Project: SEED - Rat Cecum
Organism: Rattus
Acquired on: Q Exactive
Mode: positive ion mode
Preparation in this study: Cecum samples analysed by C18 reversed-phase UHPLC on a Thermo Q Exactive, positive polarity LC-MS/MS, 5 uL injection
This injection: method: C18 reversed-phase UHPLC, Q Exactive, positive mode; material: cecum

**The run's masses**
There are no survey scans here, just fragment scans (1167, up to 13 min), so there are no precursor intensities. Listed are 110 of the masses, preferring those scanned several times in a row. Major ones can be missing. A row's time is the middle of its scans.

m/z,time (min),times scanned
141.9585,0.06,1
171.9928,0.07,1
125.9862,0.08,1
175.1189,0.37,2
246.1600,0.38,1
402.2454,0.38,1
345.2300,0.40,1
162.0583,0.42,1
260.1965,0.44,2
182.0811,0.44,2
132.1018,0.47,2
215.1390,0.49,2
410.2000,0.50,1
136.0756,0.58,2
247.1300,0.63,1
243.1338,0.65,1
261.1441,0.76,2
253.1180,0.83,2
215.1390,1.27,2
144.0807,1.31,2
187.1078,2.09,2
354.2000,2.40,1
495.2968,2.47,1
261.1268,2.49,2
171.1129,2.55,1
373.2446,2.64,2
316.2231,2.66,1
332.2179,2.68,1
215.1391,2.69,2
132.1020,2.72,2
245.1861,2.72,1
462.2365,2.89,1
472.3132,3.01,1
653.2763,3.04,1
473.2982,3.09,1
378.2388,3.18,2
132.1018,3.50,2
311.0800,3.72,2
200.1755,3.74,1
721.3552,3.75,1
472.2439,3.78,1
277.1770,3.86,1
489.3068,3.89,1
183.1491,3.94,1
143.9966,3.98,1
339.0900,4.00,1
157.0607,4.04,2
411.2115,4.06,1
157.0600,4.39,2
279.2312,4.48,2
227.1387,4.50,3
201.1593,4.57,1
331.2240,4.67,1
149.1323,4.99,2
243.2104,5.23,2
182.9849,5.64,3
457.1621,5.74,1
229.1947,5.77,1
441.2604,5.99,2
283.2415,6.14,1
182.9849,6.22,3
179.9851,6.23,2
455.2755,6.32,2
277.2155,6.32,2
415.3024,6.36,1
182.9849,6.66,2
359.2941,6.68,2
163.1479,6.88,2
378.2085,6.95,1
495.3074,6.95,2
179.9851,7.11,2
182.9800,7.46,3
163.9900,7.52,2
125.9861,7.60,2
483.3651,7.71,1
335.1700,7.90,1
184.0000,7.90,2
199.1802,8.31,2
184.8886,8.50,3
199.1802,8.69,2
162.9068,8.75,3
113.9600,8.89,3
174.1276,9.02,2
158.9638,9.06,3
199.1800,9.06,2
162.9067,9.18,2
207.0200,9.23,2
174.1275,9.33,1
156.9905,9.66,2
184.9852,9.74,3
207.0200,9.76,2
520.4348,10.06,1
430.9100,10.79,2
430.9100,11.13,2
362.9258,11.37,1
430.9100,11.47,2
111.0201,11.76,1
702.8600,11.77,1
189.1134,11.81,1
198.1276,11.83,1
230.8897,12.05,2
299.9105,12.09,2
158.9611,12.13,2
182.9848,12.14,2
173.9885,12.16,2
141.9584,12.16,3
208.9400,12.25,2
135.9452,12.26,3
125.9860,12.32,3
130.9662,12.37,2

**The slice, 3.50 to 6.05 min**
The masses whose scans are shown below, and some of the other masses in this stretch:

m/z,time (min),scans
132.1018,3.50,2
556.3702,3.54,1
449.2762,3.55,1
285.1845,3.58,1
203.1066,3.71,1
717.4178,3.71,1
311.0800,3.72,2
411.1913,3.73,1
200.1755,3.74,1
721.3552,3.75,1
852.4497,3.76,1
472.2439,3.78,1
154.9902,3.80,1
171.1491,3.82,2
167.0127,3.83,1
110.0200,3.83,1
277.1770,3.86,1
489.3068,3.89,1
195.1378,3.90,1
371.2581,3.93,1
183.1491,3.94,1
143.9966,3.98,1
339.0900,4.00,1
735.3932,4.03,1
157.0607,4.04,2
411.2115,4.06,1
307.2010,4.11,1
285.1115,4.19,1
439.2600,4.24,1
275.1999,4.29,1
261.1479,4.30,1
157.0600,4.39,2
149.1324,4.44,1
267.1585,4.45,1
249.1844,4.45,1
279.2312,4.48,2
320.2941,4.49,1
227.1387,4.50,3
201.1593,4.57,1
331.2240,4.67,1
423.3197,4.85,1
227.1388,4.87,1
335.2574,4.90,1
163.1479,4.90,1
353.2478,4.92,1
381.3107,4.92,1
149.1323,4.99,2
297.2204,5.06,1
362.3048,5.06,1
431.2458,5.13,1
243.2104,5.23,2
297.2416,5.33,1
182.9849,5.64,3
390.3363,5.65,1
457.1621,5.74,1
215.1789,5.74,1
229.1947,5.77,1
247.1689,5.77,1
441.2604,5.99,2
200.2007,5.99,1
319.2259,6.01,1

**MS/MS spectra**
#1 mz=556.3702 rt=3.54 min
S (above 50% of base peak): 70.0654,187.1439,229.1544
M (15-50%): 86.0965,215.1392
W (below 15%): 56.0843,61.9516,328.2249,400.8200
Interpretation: Fragment formulas: 229.1544 C11H21N2O3+, 187.1439 C9H19N2O2+, 86.0965 C5H12N+, 70.0654 C4H8N+. C27H50N5O7+; most likely C27H49N5O7 as [M+H]+. No structure assigned. Class: Polypeptides.

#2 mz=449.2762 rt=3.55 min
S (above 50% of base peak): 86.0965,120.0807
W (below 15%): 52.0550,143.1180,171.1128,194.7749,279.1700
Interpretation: C23H37N4O5+; most likely C23H36N4O5 as [M+H]+. No structure assigned. Class: Polypeptides.

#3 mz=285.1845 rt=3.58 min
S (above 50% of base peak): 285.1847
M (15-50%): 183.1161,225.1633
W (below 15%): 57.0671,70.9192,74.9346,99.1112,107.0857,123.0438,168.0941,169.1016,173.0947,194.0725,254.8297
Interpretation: Mass differences fit C2H4O2 to 225.1633. Composition C19H25O2+; not identified further. This scan alone may not settle the call.

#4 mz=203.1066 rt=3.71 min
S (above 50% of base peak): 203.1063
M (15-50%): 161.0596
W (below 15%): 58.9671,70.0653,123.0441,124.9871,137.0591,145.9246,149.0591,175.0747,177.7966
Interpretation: Mass differences fit C2H4 to 175.0747, C3H6 to 161.0596. Fragments with one fitting formula: 123.0441 C7H7O2+, 70.0653 C4H8N+. No confident formula. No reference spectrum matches.

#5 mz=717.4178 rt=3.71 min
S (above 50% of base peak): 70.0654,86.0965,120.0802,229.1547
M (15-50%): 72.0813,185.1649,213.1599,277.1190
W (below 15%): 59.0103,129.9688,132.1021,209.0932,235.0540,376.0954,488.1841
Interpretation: Assigned ions: 229.1547 C11H21N2O3+, 213.1599 C11H21N2O2+, 185.1649 C10H21N2O+, 120.0802 C8H10N+, 86.0965 C5H12N+, 70.0654 C4H8N+. C36H57N6O9+; most likely C36H56N6O9 as [M+H]+. No structure assigned. Class: Polypeptides.

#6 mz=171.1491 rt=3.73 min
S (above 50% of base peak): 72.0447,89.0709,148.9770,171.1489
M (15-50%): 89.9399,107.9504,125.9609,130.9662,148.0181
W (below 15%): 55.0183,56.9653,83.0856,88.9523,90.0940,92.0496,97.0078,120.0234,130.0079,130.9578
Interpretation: Fragment formulas: 89.0709 C3H9N2O+, 72.0447 C3H6NO+. Tentative composition C9H19N2O+.

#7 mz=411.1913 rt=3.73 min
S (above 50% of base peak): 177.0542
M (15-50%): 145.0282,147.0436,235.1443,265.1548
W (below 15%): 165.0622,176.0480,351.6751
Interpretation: Fragment formulas: 265.1548 C14H21N2O3+, 177.0542 C10H9O3+, 147.0436 C9H7O2+, 145.0282 C9H5O2+. [M+H]+ of C23H26N2O5, probably COc1cc(C=CC(=O)NCCCCNC(=O)C=Cc2ccc(O)cc2)ccc1O. Class: Cinnamic acids and derivatives.
Possible structures for C23H26N2O5 [M+H]+ (probability):
COc1cc(C=CC(=O)NCCCCNC(=O)C=Cc2ccc(O)cc2)ccc1O, p=0.71
Coumaroyl feruloylputrescine, COc1cc(C=CC(=O)N(CCCCN)C(=O)C=Cc2ccc(O)cc2)ccc1O, p=0.04
something else, p=0.25

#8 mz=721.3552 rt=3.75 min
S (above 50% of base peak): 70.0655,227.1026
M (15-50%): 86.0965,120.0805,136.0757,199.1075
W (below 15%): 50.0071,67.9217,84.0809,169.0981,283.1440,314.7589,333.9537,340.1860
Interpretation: Assigned ions: 227.1026 C10H15N2O4+, 70.0655 C4H8N+. Tentative composition C37H49N6O9+.

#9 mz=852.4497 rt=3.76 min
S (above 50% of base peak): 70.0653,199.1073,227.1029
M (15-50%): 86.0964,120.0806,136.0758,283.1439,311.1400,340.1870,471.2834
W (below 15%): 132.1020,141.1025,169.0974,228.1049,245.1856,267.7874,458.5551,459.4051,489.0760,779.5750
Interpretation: Fragments: 199.1073 C9H15N2O3+, 70.0653 C4H8N+. C43H62N7O11+; most likely C43H61N7O11 as [M+H]+. No structure assigned.

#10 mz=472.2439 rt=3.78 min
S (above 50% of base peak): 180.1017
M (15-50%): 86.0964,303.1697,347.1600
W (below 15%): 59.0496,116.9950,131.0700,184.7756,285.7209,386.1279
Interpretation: Fragments with one fitting formula: 86.0964 C5H12N+, 59.0496 C3H7O+. Candidate ion formulas, none certain: C25H34N3O6+, score 0.46. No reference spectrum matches.

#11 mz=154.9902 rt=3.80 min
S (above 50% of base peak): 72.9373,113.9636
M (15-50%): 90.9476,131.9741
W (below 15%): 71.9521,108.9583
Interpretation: Reads as inorganic or metal-containing ion.

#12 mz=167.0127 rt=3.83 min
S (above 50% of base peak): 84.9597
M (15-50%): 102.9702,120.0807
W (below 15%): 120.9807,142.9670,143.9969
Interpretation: Reads as calcium adduct ion (CaC5H7N2O2+).

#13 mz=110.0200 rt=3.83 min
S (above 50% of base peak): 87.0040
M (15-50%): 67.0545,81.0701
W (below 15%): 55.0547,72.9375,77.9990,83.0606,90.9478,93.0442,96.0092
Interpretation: Reads as inorganic or metal-containing ion. This scan alone may not settle the call.

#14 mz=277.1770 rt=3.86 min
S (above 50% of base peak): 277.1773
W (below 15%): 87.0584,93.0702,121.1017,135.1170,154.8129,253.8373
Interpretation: Assigned product ions: 135.1170 C10H15+, 121.1017 C9H13+, 93.0702 C7H9+. Tentative composition C15H26NaO3+.
Possible structures for C15H26O3 [M+Na]+ (probability):
3,7-dimethyl-8-(oxan-2-yloxy)octa-2,6-dien-1-ol, CC(=CCO)CCC=C(C)COC1CCCCO1, p=0.09
C=CC(C)(O)CCC=C(C)COC(=O)C(C)CC, p=0.03
something else, p=0.88

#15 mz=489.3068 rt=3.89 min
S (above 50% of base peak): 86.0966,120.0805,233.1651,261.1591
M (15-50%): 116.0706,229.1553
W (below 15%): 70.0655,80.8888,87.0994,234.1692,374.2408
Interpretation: Fragments: 261.1591 C15H21N2O2+, 86.0966 C5H12N+. C26H41N4O5+; most likely C26H40N4O5 as [M+H]+. No structure assigned. Class: Polypeptides.
Possible structures for C26H40N4O5 [M+H]+ (probability):
CCC(C)C(N)C(=O)NC(Cc1ccccc1)C(=O)NC(C(=O)N1CCCC1C(=O)O)C(C)CC (in silico), p=0.09
CCC(C)C(N)C(=O)NC(Cc1ccccc1)C(=O)NC(CC(C)C)C(=O)N1CCCC1C(=O)O (in silico), p=0.03
CCC(C)C(NC(=O)C(Cc1ccccc1)NC(=O)C(N)CC(C)C)C(=O)N1CCCC1C(=O)O (in silico), p=0.03
something else, p=0.85

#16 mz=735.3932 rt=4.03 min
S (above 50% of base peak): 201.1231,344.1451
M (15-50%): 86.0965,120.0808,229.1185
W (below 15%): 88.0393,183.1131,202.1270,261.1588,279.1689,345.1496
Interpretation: Assigned product ions: 344.1451 C14H22N3O7+, 201.1231 C9H17N2O3+, 120.0808 C8H10N+, 86.0965 C5H12N+. Composition C35H55N6O11+; not identified further. Class: Polypeptides.

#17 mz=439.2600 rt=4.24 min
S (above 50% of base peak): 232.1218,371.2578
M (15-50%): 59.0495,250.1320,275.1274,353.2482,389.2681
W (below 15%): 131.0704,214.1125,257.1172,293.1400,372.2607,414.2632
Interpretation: Fragments with one fitting formula: 131.0704 C6H11O3+, 59.0495 C3H7O+. No confident formula. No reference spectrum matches.

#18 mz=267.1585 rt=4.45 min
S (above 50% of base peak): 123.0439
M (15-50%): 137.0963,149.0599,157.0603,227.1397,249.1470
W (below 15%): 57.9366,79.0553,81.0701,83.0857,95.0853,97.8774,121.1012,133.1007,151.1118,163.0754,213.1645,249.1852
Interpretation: C15H23O4+; most likely C15H22O4 as [M+H]+. No structure assigned.
Possible structures for C15H22O4 [M+H]+ (probability):
O=C(O)CCCCCCCCc1ccc(O)c(O)c1, p=0.22
O=C(O)CCCCCCCCc1cc(O)cc(O)c1 (in silico), p=0.03
something else, p=0.75

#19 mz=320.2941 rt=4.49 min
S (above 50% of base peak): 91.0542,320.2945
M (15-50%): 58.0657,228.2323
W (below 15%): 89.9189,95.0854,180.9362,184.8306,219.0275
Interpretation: Assigned product ions: 228.2323 C14H30NO+, 91.0542 C7H7+, 58.0657 C3H8N+. C21H38NO+; most likely C21H38NO as [M]+. No structure assigned. Class: Benzene and substituted derivatives.
Possible structures for C21H38NO [M]+ (probability):
benzyl-(12-hydroxydodecyl)-dimethylazanium, C[N+](C)(CCCCCCCCCCCCO)Cc1ccccc1, p=0.48
benzyl-(2-hydroxydodecyl)-dimethylazanium, CCCCCCCCCCC(O)C[N+](C)(C)Cc1ccccc1, p=0.12
benzyl-(11-hydroxydodecyl)-dimethylazanium, CC(O)CCCCCCCCCC[N+](C)(C)Cc1ccccc1, p=0.10
something else, p=0.30

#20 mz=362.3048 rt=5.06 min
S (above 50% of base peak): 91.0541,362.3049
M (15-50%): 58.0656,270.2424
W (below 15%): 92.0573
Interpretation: Fragments: 270.2424 C16H32NO2+, 91.0541 C7H7+, 58.0656 C3H8N+. Composition C23H40NO2+; not identified further. Class: Benzene and substituted derivatives.

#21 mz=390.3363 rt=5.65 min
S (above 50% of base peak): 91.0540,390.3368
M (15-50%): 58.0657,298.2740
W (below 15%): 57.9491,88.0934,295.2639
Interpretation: Assigned ions: 91.0540 C7H7+, 58.0657 C3H8N+. C25H44NO2+; most likely C25H44NO2 as [M]+. No structure assigned. Class: Benzene and substituted derivatives.
Possible structures for C25H44NO2 [M]+ (probability):
C[N+](C)(CCCCCCCCCCCCCCCC(=O)O)Cc1ccccc1 (in silico), p=0.20
COC(=O)CCCCCCCCCCCCCC[N+](C)(C)Cc1ccccc1 (in silico), p=0.03
something else, p=0.77

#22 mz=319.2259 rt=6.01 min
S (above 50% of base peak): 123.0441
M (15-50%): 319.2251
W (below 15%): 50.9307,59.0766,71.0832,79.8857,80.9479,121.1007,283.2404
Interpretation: Fragment formulas: 123.0441 C7H7O2+, 121.1007 C9H13+. Composition C20H31O3+; not identified further.
Possible structures for C20H30O3 [M+H]+ (probability):
CCCCCc1cc(O)c2c(c1)OC(C)(C)C1CCC(O)CC21, p=0.09
1-(3,4-dihydroxyphenyl)tetradec-4-en-3-one, CCCCCCCCCC=CC(=O)CCc1ccc(O)c(O)c1, p=0.05
something else, p=0.86

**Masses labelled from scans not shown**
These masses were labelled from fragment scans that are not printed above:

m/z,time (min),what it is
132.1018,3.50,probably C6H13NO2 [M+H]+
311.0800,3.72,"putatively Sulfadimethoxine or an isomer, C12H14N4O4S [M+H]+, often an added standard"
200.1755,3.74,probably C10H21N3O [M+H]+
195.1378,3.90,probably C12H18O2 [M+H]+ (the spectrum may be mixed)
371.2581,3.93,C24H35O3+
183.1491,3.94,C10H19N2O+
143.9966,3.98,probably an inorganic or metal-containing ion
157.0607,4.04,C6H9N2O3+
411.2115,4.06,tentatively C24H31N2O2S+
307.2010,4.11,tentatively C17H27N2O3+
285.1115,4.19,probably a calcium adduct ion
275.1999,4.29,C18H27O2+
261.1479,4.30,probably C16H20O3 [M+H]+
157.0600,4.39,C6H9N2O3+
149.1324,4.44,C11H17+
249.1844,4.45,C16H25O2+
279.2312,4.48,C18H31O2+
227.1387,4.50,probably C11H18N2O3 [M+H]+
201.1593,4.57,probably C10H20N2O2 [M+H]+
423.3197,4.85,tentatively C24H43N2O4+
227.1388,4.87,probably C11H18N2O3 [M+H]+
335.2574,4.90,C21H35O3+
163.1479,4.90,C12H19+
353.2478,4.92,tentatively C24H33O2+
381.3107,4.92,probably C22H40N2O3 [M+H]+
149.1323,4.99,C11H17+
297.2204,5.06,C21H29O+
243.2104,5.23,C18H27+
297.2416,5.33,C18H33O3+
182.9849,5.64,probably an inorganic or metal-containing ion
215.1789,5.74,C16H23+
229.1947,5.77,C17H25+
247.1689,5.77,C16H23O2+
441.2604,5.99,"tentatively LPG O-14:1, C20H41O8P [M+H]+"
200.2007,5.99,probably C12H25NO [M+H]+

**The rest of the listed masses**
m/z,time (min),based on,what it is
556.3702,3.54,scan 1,probably C27H49N5O7 [M+H]+
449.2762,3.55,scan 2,probably C23H36N4O5 [M+H]+
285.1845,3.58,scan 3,probably C19H25O2+
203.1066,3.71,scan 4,not assigned
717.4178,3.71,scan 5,probably C36H56N6O9 [M+H]+
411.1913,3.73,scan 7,"likely COc1cc(C=CC(=O)NCCCCNC(=O)C=Cc2ccc(O)cc2)ccc1O, C23H26N2O5 [M+H]+"
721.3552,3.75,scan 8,tentatively C37H49N6O9+
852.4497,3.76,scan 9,probably C43H61N7O11 [M+H]+
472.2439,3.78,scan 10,not assigned
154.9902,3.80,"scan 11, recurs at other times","probably an inorganic or metal-containing ion (perhaps background, or a peak's tail)"
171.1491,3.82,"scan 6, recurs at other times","tentatively C9H19N2O+ (perhaps background, or a peak's tail)"
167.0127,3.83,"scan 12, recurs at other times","probably a calcium adduct ion (perhaps background, or a peak's tail)"
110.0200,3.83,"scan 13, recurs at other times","probably an inorganic or metal-containing ion (perhaps background, or a peak's tail)"
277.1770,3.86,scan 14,tentatively C15H26NaO3+
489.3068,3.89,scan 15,probably C26H40N4O5 [M+H]+
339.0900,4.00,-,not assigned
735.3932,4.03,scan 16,C35H55N6O11+
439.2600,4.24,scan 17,not assigned
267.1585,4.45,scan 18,probably C15H22O4 [M+H]+
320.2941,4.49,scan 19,probably C21H38NO [M]+
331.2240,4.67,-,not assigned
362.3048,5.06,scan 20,C23H40NO2+
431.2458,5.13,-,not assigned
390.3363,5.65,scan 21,probably C25H44NO2 [M]+
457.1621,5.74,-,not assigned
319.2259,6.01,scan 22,C20H31O3+